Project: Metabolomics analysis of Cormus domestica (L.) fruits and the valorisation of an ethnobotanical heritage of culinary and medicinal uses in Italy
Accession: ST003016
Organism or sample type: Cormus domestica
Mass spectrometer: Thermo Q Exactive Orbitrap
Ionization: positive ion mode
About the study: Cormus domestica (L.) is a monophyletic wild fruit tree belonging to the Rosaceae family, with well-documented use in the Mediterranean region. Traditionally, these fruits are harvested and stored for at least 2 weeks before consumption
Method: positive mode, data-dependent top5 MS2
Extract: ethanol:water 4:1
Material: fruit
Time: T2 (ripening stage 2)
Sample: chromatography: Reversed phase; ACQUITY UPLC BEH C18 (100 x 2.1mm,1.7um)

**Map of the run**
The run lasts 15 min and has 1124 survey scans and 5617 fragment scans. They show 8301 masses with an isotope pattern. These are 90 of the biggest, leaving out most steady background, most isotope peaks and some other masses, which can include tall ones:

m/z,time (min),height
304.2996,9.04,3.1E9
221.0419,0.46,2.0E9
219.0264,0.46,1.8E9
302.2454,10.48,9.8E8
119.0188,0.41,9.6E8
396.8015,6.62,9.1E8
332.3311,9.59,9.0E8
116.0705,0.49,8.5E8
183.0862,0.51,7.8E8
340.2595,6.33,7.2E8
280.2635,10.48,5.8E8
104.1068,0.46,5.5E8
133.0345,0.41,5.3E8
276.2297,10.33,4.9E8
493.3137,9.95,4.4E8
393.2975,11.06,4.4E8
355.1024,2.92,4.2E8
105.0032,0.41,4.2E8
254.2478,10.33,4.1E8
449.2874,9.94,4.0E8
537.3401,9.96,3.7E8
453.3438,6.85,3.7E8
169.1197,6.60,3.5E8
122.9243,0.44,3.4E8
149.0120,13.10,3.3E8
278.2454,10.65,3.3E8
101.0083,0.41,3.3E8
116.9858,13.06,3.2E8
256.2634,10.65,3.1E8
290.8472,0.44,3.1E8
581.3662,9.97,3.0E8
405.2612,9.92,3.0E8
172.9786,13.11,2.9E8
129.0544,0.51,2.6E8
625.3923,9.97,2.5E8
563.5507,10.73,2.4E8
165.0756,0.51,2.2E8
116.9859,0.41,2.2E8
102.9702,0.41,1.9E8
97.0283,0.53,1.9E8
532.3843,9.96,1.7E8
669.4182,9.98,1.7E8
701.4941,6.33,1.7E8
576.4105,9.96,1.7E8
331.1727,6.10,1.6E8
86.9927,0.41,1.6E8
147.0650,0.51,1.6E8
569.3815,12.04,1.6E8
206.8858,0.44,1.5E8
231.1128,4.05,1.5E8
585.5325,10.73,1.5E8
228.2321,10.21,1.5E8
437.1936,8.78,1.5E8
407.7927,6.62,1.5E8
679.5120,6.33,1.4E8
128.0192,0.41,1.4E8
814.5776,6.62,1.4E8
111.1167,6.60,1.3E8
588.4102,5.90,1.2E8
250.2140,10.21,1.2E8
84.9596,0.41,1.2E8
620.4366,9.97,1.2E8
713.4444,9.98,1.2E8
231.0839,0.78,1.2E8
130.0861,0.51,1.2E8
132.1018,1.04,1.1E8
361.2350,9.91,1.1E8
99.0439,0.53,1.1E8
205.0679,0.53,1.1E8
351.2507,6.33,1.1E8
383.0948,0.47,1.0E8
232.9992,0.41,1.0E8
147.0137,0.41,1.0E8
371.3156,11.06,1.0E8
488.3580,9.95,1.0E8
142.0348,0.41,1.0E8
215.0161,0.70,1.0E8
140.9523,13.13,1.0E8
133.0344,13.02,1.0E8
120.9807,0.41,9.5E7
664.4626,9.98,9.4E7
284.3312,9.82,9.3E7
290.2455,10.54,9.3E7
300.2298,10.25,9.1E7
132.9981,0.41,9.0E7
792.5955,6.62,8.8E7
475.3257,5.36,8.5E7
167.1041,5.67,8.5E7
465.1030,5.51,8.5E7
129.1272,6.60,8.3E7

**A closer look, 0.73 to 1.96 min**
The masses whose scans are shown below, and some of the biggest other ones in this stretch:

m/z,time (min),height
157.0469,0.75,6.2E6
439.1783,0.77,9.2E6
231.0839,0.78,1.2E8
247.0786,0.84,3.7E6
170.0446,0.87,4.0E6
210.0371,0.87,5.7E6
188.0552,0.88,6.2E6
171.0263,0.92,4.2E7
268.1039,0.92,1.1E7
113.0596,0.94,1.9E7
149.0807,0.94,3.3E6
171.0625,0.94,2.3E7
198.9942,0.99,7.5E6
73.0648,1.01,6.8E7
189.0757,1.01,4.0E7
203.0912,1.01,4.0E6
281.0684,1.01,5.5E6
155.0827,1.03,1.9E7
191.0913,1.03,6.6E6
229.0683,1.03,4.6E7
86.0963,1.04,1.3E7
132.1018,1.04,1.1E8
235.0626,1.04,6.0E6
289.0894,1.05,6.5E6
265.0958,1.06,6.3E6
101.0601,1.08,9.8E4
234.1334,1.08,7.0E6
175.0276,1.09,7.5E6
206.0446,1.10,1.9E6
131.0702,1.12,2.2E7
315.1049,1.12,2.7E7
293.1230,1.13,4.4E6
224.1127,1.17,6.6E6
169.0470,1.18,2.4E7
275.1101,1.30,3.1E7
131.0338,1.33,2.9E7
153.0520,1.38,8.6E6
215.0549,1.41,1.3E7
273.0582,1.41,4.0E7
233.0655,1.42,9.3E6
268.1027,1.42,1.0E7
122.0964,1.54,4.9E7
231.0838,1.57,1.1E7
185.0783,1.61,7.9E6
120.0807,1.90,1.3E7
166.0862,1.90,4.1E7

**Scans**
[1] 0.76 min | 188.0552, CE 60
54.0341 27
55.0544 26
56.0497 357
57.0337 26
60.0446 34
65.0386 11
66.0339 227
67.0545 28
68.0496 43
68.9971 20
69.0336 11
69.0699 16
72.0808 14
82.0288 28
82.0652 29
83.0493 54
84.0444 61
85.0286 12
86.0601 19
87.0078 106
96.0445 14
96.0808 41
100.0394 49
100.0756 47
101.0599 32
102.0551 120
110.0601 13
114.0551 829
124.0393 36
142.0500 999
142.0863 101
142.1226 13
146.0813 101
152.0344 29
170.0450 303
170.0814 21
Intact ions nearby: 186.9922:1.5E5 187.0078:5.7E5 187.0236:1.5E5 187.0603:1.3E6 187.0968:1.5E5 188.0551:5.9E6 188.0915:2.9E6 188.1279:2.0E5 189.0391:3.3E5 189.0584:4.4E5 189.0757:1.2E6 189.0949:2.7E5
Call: Composition C7H10NO5+; not identified further. Confidence 1.00. Class: Carboxylic acids and derivatives.
Assigned peaks:
170.0450 C7H8NO4+ loss of H2O
142.0500 C6H8NO3+ loss of CH2O2
114.0551 C5H8NO2+ loss of C2H2O3
102.0551 C4H8NO2+ loss of C3H2O3
100.0756 C5H10NO+ loss of C2O4
100.0394 C4H6NO2+ loss of C3H4O3
87.0078 C3H3O3+ loss of C4H7NO2
84.0444 C4H6NO+ loss of C3H4O4
83.0493 C5H7O+ loss of C2H3NO4
68.0496 C4H6N+ loss of C3H4O5
66.0339 C4H4N+ loss of C3H6O5
56.0497 C3H6N+ loss of C4H4O5

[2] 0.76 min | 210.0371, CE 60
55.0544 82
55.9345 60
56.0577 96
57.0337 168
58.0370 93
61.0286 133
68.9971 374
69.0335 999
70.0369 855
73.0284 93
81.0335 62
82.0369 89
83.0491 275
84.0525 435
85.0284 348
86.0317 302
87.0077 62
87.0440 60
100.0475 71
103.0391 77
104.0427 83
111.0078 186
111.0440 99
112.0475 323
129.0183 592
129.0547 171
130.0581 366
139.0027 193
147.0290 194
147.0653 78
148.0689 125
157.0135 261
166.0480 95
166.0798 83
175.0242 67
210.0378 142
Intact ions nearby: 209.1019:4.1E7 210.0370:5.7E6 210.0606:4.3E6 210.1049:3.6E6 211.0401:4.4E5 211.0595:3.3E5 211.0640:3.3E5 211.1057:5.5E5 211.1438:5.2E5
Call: Elutes with scan 1, and the two masses fit one molecule, C7H9NO5, as [M+H]+ there and [M+Na]+ here. So this ion is probably C7H9NNaO5+.
Assigned peaks:
210.0378 C7H9NNaO5+ (precursor)
166.0480 C6H9NNaO3+ loss of CO2
157.0135 C6H5O5+ loss of CH4NNa
147.0290 C5H7O5+ loss of C2H2NNa
129.0547 C6H9O3+ loss of CNNaO2
129.0183 C5H5O4+ loss of C2H4NNaO
111.0440 C6H7O2+ loss of CH2NNaO3
111.0078 C5H3O3+ loss of C2H6NNaO2
103.0391 C4H7O3+ loss of C3H2NNaO2
87.0440 C4H7O2+ loss of C3H2NNaO3
87.0077 C3H3O3+ loss of C4H6NNaO2
85.0284 C4H5O2+ loss of C3H4NNaO3
83.0491 C5H7O+ loss of C2H2NNaO4
81.0335 C5H5O+ loss of C2H4NNaO4
73.0284 C3H5O2+ loss of C4H4NNaO3
69.0335 C4H5O+ loss of C3H4NNaO4
68.9971 C3HO2+ loss of C4H8NNaO3
61.0286 C2H5O2+ loss of C5H4NNaO3
57.0337 C3H5O+ loss of C4H4NNaO4
55.0544 C4H7+ loss of C3H2NNaO5

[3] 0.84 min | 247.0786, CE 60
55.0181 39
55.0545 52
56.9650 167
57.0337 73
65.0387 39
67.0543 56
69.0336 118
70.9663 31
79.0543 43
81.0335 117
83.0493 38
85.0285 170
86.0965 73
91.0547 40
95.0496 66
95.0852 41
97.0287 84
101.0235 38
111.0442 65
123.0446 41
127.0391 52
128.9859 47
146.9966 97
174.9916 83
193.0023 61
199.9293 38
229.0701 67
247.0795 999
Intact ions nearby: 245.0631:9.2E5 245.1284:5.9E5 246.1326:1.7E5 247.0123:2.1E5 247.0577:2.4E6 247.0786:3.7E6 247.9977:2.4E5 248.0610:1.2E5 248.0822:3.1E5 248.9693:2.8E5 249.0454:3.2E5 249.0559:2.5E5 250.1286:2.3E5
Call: Small ions: 123.0446 C7H7O2+, 111.0442 C6H7O2+, 97.0287 C5H5O2+, 95.0852 C7H11+, 95.0496 C6H7O+, 91.0547 C7H7+, 85.0285 C4H5O2+, 83.0493 C5H7O+, 81.0335 C5H5O+, 79.0543 C6H7+, 69.0336 C4H5O+, 67.0543 C5H7+, 65.0387 C5H5+, 57.0337 C3H5O+, 55.0545 C4H7+, 55.0181 C3H3O+. Possible markers: 91.0547 (benzyl or tropylium).

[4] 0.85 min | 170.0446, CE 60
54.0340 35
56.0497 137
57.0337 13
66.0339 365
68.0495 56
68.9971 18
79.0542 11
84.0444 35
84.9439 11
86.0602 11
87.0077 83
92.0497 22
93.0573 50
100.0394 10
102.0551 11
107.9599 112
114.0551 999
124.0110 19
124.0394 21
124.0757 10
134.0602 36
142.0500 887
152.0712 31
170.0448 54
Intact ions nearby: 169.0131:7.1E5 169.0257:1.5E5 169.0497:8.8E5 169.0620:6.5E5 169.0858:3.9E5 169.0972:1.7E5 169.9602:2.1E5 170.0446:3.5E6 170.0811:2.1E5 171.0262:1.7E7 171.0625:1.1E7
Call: Comes out with scan 1, and the two masses fit one molecule, C7H9NO5, as [M+H]+ there and [M+H-H2O]+ here. So this ion is probably C7H8NO4+.
Assigned peaks:
170.0448 C7H8NO4+ (precursor)
142.0500 C6H8NO3+ loss of CO
114.0551 C5H8NO2+ loss of C2O2
87.0077 C3H3O3+ loss of C4H5NO
68.0495 C4H6N+ loss of C3H2O4
66.0339 C4H4N+ loss of C3H4O4
56.0497 C3H6N+ loss of C4H2O4

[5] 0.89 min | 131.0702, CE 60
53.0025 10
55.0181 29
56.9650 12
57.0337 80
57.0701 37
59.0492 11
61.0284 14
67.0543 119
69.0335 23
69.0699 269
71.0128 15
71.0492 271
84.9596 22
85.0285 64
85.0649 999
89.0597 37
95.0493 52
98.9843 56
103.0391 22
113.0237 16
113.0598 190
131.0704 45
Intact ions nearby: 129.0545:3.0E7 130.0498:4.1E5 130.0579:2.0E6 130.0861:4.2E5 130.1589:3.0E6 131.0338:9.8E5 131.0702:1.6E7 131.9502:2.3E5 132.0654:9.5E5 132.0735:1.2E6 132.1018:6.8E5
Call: Ion C6H11O3+, likely [M+H]+ of C6H10O3; structure open. Confidence 0.95.
Assigned peaks:
131.0704 C6H11O3+ (precursor)
113.0598 C6H9O2+ loss of H2O
95.0493 C6H7O+ loss of 2 H2O
85.0649 C5H9O+ loss of CH2O2
85.0285 C4H5O2+ loss of C2H6O
71.0492 C4H7O+ loss of C2H4O2
69.0699 C5H9+ loss of CH2O3
67.0543 C5H7+ loss of CH2O2 + H2O
57.0337 C3H5O+ loss of C3H6O2
Ranked candidates for C6H10O3 [M+H]+:
Mevalolactone, CC1(O)CCOC(=O)C1: 0.26
3,4,5,6-Tetrahydro-4-hydroxy-6-methyl-2H-pyran-2-one, CC1CC(O)CC(=O)O1: 0.14
6-hydroxy-4-methyloxan-2-one, CC1CC(=O)OC(O)C1: 0.05
5-hydroxy-6-methyloxan-2-one, CC1OC(=O)CCC1O: 0.03
something else: 0.52

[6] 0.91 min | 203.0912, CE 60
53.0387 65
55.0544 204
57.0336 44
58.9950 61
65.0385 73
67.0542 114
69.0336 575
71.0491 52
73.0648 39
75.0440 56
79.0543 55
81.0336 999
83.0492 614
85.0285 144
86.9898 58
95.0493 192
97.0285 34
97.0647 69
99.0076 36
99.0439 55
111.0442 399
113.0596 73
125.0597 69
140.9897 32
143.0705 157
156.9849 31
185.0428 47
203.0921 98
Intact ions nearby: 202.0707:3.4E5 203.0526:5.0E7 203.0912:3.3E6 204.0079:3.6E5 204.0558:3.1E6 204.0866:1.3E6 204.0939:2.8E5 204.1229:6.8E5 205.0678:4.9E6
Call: Composition C9H15O5+; not identified further. Confidence 0.98.
Assigned peaks:
203.0921 C9H15O5+ (precursor)
143.0705 C7H11O3+ loss of C2H4O2
125.0597 C7H9O2+ loss of C2H6O3
113.0596 C6H9O2+ loss of C3H6O3
111.0442 C6H7O2+ loss of C3H8O3
99.0439 C5H7O2+ loss of C4H8O3
97.0647 C6H9O+ loss of C3H6O4
95.0493 C6H7O+ loss of C3H8O4
85.0285 C4H5O2+ loss of C5H10O3
83.0492 C5H7O+ loss of C4H8O4
81.0336 C5H5O+ loss of C4H10O4
79.0543 C6H7+ loss of C3H8O5
75.0440 C3H7O2+ loss of C6H8O3
71.0491 C4H7O+ loss of C5H8O4
69.0336 C4H5O+ loss of C5H10O4
67.0542 C5H7+ loss of C4H8O5
65.0385 C5H5+ loss of C4H10O5
57.0336 C3H5O+ loss of C6H10O4
55.0544 C4H7+ loss of C5H8O5
53.0387 C4H5+ loss of C5H10O5
Ranked candidates for C9H14O5 [M+H]+:
COC1COC2C(OC(C)=O)COC12: 0.41
COC1OC(C)C2OC2C1OC(C)=O: 0.06
something else: 0.53

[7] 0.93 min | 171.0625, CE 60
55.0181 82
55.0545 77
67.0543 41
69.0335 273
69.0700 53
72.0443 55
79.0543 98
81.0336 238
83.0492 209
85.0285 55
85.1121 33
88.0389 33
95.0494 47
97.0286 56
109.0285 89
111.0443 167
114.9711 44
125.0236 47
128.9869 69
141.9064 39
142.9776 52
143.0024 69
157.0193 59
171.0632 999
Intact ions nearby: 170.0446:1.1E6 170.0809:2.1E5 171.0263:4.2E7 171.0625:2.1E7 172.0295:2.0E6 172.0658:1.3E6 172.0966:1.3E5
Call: Ion C6H12NaO4+, likely [M+Na]+ of C6H12O4; structure open. Another ion of the same compound would help confirm this. Confidence 0.92.
Assigned peaks:
171.0632 C6H12NaO4+ (precursor)
111.0443 C6H7O2+
97.0286 C5H5O2+
95.0494 C6H7O+
85.0285 C4H5O2+
83.0492 C5H7O+
81.0336 C5H5O+
79.0543 C6H7+
69.0700 C5H9+ loss of CH3NaO4
69.0335 C4H5O+
67.0543 C5H7+
55.0545 C4H7+ loss of C2H5NaO4
55.0181 C3H3O+

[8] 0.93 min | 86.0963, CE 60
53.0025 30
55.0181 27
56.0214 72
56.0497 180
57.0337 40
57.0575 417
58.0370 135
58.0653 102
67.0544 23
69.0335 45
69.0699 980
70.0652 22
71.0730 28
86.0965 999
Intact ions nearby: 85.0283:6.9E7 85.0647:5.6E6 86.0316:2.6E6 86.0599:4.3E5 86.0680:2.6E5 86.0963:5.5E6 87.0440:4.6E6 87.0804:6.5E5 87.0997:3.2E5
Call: Composition C5H12N+; not identified further. Possibly formed in the source. Confidence 0.99.
Assigned peaks:
86.0965 C5H12N+ (precursor)
69.0699 C5H9+ loss of NH3
58.0653 C3H8N+ loss of C2H4
56.0497 C3H6N+ loss of C2H6

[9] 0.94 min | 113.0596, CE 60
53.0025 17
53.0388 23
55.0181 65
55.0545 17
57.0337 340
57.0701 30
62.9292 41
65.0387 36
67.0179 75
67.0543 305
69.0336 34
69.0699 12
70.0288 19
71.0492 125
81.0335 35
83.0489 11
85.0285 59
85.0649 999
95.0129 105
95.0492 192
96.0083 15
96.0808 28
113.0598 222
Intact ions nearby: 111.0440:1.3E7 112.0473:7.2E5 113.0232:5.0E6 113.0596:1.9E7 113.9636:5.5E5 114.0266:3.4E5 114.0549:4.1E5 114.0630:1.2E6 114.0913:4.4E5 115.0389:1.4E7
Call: Composition C6H9O2+; not identified further. Confidence 1.00.
Assigned peaks:
113.0598 C6H9O2+ (precursor)
95.0492 C6H7O+ loss of H2O
85.0649 C5H9O+ loss of CO
85.0285 C4H5O2+ loss of C2H4
71.0492 C4H7O+ loss of C2H2O
67.0543 C5H7+ loss of CH2O2
67.0179 C4H3O+ loss of C2H6O
57.0337 C3H5O+ loss of C3H4O
55.0181 C3H3O+ loss of C3H6O

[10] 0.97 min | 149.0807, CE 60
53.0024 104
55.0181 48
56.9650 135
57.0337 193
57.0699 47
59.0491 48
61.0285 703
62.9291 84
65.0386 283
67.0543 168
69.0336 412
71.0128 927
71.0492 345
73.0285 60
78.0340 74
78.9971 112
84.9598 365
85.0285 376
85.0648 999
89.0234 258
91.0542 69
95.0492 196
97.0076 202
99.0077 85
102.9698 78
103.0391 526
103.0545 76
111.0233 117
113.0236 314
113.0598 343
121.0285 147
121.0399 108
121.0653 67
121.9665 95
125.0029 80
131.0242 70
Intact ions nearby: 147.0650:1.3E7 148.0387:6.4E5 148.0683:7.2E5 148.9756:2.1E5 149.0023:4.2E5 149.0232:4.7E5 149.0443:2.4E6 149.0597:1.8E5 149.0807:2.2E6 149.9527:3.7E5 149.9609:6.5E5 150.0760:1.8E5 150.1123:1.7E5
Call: Comes out with scan 7, and together they fit one molecule, C6H12O4, as [M+Na]+ there and [M+H]+ here. The ion is then C6H13O4+.
Assigned peaks:
113.0598 C6H9O2+ loss of 2 H2O
103.0391 C4H7O3+ loss of C2H6O
95.0492 C6H7O+ loss of 3 H2O
89.0234 C3H5O3+ loss of C3H8O
85.0648 C5H9O+ loss of CH2O2 + H2O
85.0285 C4H5O2+
73.0285 C3H5O2+ loss of C3H8O2
71.0492 C4H7O+ loss of C2H6O3
71.0128 C3H3O2+
69.0336 C4H5O+
67.0543 C5H7+
65.0386 C5H5+
61.0285 C2H5O2+ loss of C4H8O2
59.0491 C3H7O+ loss of C3H6O3
57.0699 C4H9+ loss of C2H4O4
57.0337 C3H5O+ loss of C3H8O3
55.0181 C3H3O+
53.0024 C3HO+
Ranked candidates for C6H12O4 [M+H]+:
3,5-dihydroxyhexanoic acid, CC(O)CC(O)CC(=O)O: 0.32
beta-Olivopyranose, CC1OC(O)CC(O)C1O: 0.04
1,2,5-trihydroxyhexan-3-one, CC(O)CC(=O)C(O)CO: 0.04
something else: 0.60

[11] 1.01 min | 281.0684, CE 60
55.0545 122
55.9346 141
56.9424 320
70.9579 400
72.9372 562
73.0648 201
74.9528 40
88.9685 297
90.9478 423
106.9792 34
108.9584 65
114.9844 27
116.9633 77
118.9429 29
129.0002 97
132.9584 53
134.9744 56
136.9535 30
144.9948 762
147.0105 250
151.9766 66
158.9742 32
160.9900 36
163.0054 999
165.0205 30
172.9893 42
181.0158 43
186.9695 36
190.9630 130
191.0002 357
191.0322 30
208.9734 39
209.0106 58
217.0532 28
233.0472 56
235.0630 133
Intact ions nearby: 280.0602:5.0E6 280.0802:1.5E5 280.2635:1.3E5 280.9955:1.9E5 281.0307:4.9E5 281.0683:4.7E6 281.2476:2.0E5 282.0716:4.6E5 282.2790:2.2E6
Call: Precursor loses CH2O2 to 235.0630. Small ions: 73.0648 C4H9O+, 55.0545 C4H7+.

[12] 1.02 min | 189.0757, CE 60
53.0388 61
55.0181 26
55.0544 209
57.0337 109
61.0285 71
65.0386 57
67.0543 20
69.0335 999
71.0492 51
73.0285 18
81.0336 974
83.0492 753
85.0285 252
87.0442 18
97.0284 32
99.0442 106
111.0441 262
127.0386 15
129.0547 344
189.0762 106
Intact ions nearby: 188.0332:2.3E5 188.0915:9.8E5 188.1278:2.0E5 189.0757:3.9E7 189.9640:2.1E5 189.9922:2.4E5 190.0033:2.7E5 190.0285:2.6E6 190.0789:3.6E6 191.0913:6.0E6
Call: Composition C8H13O5+; not identified further. Confidence 1.00.
Assigned peaks:
189.0762 C8H13O5+ (precursor)
129.0547 C6H9O3+ loss of C2H4O2
111.0441 C6H7O2+ loss of C2H6O3
99.0442 C5H7O2+ loss of C3H6O3
85.0285 C4H5O2+ loss of C4H8O3
83.0492 C5H7O+ loss of C3H6O4
81.0336 C5H5O+ loss of C3H8O4
71.0492 C4H7O+ loss of C4H6O4
69.0335 C4H5O+ loss of C4H8O4
65.0386 C5H5+ loss of C3H8O5
61.0285 C2H5O2+ loss of C6H8O3
57.0337 C3H5O+ loss of C5H8O4
55.0544 C4H7+ loss of C4H6O5
53.0388 C4H5+ loss of C4H8O5

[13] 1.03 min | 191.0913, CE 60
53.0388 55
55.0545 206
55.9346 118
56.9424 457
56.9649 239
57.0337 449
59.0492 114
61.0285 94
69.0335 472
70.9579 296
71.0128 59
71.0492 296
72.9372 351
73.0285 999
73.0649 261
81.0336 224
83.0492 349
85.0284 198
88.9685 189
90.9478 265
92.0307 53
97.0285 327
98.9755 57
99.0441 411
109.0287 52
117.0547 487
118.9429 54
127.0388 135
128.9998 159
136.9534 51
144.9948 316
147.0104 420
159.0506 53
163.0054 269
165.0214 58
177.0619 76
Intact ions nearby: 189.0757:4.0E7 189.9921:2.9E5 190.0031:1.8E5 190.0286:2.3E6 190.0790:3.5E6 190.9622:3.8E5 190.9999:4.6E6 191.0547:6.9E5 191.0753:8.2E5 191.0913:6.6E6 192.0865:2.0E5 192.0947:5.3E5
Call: Composition C8H15O5+; not identified further. Confidence 0.98.
Assigned peaks:
127.0388 C6H7O3+
117.0547 C5H9O3+ loss of C3H6O2
109.0287 C6H5O2+
99.0441 C5H7O2+ loss of C3H8O3
97.0285 C5H5O2+
85.0284 C4H5O2+ loss of C4H10O3
83.0492 C5H7O+ loss of C3H8O4
81.0336 C5H5O+
73.0649 C4H9O+ loss of C4H6O4
73.0285 C3H5O2+ loss of C5H10O3
71.0492 C4H7O+ loss of C4H8O4
71.0128 C3H3O2+ loss of C5H12O3
69.0335 C4H5O+ loss of C4H10O4
61.0285 C2H5O2+ loss of C6H10O3
59.0492 C3H7O+ loss of C5H8O4
57.0337 C3H5O+ loss of C5H10O4
55.0545 C4H7+ loss of C4H8O5
53.0388 C4H5+ loss of C4H10O5

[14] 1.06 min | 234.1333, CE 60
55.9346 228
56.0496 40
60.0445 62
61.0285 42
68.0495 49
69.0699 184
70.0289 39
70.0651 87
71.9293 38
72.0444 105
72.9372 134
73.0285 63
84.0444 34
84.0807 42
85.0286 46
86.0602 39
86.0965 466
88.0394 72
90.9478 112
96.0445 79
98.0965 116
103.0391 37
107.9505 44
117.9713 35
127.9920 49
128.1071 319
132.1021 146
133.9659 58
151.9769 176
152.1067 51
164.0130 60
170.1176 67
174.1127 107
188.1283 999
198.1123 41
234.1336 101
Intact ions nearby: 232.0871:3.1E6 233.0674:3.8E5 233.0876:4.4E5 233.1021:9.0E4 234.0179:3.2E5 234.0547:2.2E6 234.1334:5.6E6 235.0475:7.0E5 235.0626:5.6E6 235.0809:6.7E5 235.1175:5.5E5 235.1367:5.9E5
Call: Ion C10H20NO5+, likely [M+H]+ of C10H19NO5; structure open. Confidence 0.92.
Assigned peaks:
234.1336 C10H20NO5+ (precursor)
198.1123 C10H16NO3+ loss of 2 H2O
188.1283 C9H18NO3+ loss of CH2O2
174.1127 C8H16NO3+ loss of C2H4O2
170.1176 C9H16NO2+ loss of CH2O2 + H2O
152.1067 C9H14NO+
132.1021 C6H14NO2+ loss of C4H6O3
128.1071 C7H14NO+ loss of C3H6O4
98.0965 C6H12N+ loss of C4H8O5
96.0445 C5H6NO+
88.0394 C3H6NO2+ loss of C7H14O3
86.0965 C5H12N+ loss of C5H8O5
85.0286 C4H5O2+ loss of C6H15NO3
84.0807 C5H10N+ loss of C5H10O5
73.0285 C3H5O2+ loss of C7H15NO3
72.0444 C3H6NO+ loss of C7H14O4
70.0651 C4H8N+ loss of C6H12O5
69.0699 C5H9+ loss of C5H11NO5
68.0495 C4H6N+ loss of C6H14O5
61.0285 C2H5O2+ loss of C8H15NO3
60.0445 C2H6NO+ loss of C8H14O4
Ranked candidates for C10H19NO5 [M+H]+:
CC(C)CC(NCC(O)CC(=O)O)C(=O)O (in silico): 0.16
something else: 0.84

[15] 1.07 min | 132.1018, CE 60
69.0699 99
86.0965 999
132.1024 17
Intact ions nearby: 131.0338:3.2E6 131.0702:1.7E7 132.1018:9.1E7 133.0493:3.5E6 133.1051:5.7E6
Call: Composition C6H14NO2+; not identified further. Confidence 1.00. Class: Carboxylic acids and derivatives. Possibly formed in the source.
Assigned peaks:
132.1024 C6H14NO2+ (precursor)
86.0965 C5H12N+ loss of CH2O2
69.0699 C5H9+ loss of CH5NO2

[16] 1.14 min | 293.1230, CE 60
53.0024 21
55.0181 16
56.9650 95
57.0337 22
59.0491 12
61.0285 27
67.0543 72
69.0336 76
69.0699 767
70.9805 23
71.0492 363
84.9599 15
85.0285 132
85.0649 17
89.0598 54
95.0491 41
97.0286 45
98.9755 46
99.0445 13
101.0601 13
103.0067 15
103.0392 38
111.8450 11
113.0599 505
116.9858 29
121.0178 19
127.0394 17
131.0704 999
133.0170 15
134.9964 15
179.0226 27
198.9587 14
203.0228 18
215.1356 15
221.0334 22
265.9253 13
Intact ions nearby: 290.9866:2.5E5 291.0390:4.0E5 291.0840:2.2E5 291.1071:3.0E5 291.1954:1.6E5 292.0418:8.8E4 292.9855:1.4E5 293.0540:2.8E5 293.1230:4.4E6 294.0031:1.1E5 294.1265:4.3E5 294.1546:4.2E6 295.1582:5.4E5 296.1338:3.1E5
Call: Ion C12H21O8+, likely [M+H]+ of C12H20O8; structure open. Confidence 0.99.
Assigned peaks:
131.0704 C6H11O3+ loss of C6H10O5
113.0599 C6H9O2+ loss of C6H12O6
97.0286 C5H5O2+ loss of C7H16O6
95.0491 C6H7O+ loss of C6H14O7
89.0598 C4H9O2+
85.0285 C4H5O2+
71.0492 C4H7O+
69.0699 C5H9+
69.0336 C4H5O+
67.0543 C5H7+

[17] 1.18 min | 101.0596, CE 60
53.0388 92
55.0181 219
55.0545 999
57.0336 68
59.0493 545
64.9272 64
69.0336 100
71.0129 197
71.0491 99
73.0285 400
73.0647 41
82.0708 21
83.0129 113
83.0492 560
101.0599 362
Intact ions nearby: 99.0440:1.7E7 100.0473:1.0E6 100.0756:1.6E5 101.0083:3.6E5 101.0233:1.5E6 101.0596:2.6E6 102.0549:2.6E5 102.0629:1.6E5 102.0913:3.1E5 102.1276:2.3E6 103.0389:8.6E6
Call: Ion C5H9O2+, likely [M+H]+ of C5H8O2; structure open. Confidence 0.94. Class: Lactones.
Assigned peaks:
101.0599 C5H9O2+ (precursor)
83.0492 C5H7O+ loss of H2O
73.0647 C4H9O+ loss of CO
73.0285 C3H5O2+ loss of C2H4
71.0491 C4H7O+ loss of CH2O
71.0129 C3H3O2+ loss of C2H6
69.0336 C4H5O+ loss of CH4O
59.0493 C3H7O+ loss of C2H2O
57.0336 C3H5O+ loss of C2H4O
55.0545 C4H7+ loss of CH2O2
55.0181 C3H3O+ loss of C2H6O
53.0388 C4H5+ loss of CH4O2
Ranked candidates for C5H8O2 [M+H]+:
5-valerolactone, O=C1CCCCO1: 0.41
pent-2-enoic acid, CCC=CC(=O)O: 0.09
4-ethyloxetan-2-one, CCC1CC(=O)O1: 0.05
something else: 0.45

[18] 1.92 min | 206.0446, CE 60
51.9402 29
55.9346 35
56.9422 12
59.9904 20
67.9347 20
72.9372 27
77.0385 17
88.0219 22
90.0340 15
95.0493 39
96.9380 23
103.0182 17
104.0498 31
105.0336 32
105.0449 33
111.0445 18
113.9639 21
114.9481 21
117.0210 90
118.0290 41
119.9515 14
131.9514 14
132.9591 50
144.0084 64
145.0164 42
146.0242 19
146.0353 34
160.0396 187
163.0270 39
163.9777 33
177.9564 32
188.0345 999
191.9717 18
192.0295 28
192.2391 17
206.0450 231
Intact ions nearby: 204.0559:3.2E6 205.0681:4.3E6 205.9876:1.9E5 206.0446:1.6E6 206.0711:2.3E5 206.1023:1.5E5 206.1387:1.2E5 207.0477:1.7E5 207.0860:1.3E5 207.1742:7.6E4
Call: Ion C10H8NO4+, likely [M+H]+ of C10H7NO4; structure open. Confidence 0.98.
Assigned peaks:
206.0450 C10H8NO4+ (precursor)
188.0345 C10H6NO3+ loss of H2O
160.0396 C9H6NO2+ loss of CH2O2
118.0290 C7H4NO+ loss of C3H4O3

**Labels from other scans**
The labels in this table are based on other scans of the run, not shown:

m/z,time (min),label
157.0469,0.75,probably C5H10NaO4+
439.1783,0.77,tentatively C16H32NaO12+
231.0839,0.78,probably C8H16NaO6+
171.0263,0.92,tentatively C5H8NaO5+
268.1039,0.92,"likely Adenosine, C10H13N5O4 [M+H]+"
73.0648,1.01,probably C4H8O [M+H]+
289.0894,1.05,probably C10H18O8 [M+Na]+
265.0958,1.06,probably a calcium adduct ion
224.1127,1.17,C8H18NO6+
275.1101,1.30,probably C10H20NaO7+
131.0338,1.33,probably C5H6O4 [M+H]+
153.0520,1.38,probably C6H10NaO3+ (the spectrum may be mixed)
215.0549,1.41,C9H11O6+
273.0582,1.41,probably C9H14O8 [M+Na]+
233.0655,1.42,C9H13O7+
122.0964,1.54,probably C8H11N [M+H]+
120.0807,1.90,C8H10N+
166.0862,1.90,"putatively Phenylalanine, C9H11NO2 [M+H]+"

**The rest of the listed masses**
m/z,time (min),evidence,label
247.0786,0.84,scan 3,not assigned
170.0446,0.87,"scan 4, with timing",probably [M+H-H2O]+ of the molecule that gives 188.0552 (C7H9NO5)
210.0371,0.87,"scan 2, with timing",probably [M+Na]+ of the molecule that gives 188.0552 (C7H9NO5)
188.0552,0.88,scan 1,"C7H10NO5+, which with 210.0371 and 170.0446 fits [M+H]+ of C7H9NO5"
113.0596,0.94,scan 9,C6H9O2+
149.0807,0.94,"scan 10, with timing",probably [M+H]+ of the molecule that gives 171.0625 (C6H12O4)
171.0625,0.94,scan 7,probably C6H12O4 [M+Na]+
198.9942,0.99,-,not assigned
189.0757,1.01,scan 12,C8H13O5+
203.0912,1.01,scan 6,C9H15O5+
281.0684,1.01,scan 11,not assigned
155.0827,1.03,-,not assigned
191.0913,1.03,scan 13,C8H15O5+
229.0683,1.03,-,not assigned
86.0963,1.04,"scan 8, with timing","C5H12N+, probably an in-source fragment of the molecule that gives 132.1018 (C6H14NO2+)"
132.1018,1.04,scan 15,C6H14NO2+
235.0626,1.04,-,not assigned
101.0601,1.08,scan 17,probably C5H8O2 [M+H]+
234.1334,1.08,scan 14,probably C10H19NO5 [M+H]+
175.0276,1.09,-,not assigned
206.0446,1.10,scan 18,probably C10H7NO4 [M+H]+
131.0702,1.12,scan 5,probably C6H10O3 [M+H]+
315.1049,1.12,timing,probably [M+Na]+ of the molecule that gives 293.1230 (C12H20O8)
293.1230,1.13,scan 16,probably C12H20O8 [M+H]+
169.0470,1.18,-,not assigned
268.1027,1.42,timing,probably [M+NH4]+ of the molecule that gives 273.0582 (C9H14O8)
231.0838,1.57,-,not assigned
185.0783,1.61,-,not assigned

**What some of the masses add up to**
- At 0.88 min, 3 masses probably come from one molecule, C7H9NO5: 188.0552 [M+H]+, 210.0371 [M+Na]+ and 170.0446 [M+H-H2O]+.
- At 0.94 min, 2 masses probably come from one molecule, C6H12O4: 171.0625 [M+Na]+ and 149.0807 [M+H]+.
- At 1.13 min, 2 masses probably come from one molecule, C12H20O8: 293.1230 [M+H]+ and 315.1049 [M+Na]+.
- At 1.41 min, 2 masses probably come from one molecule, C9H14O8: 273.0582 [M+Na]+ and 268.1027 [M+NH4]+.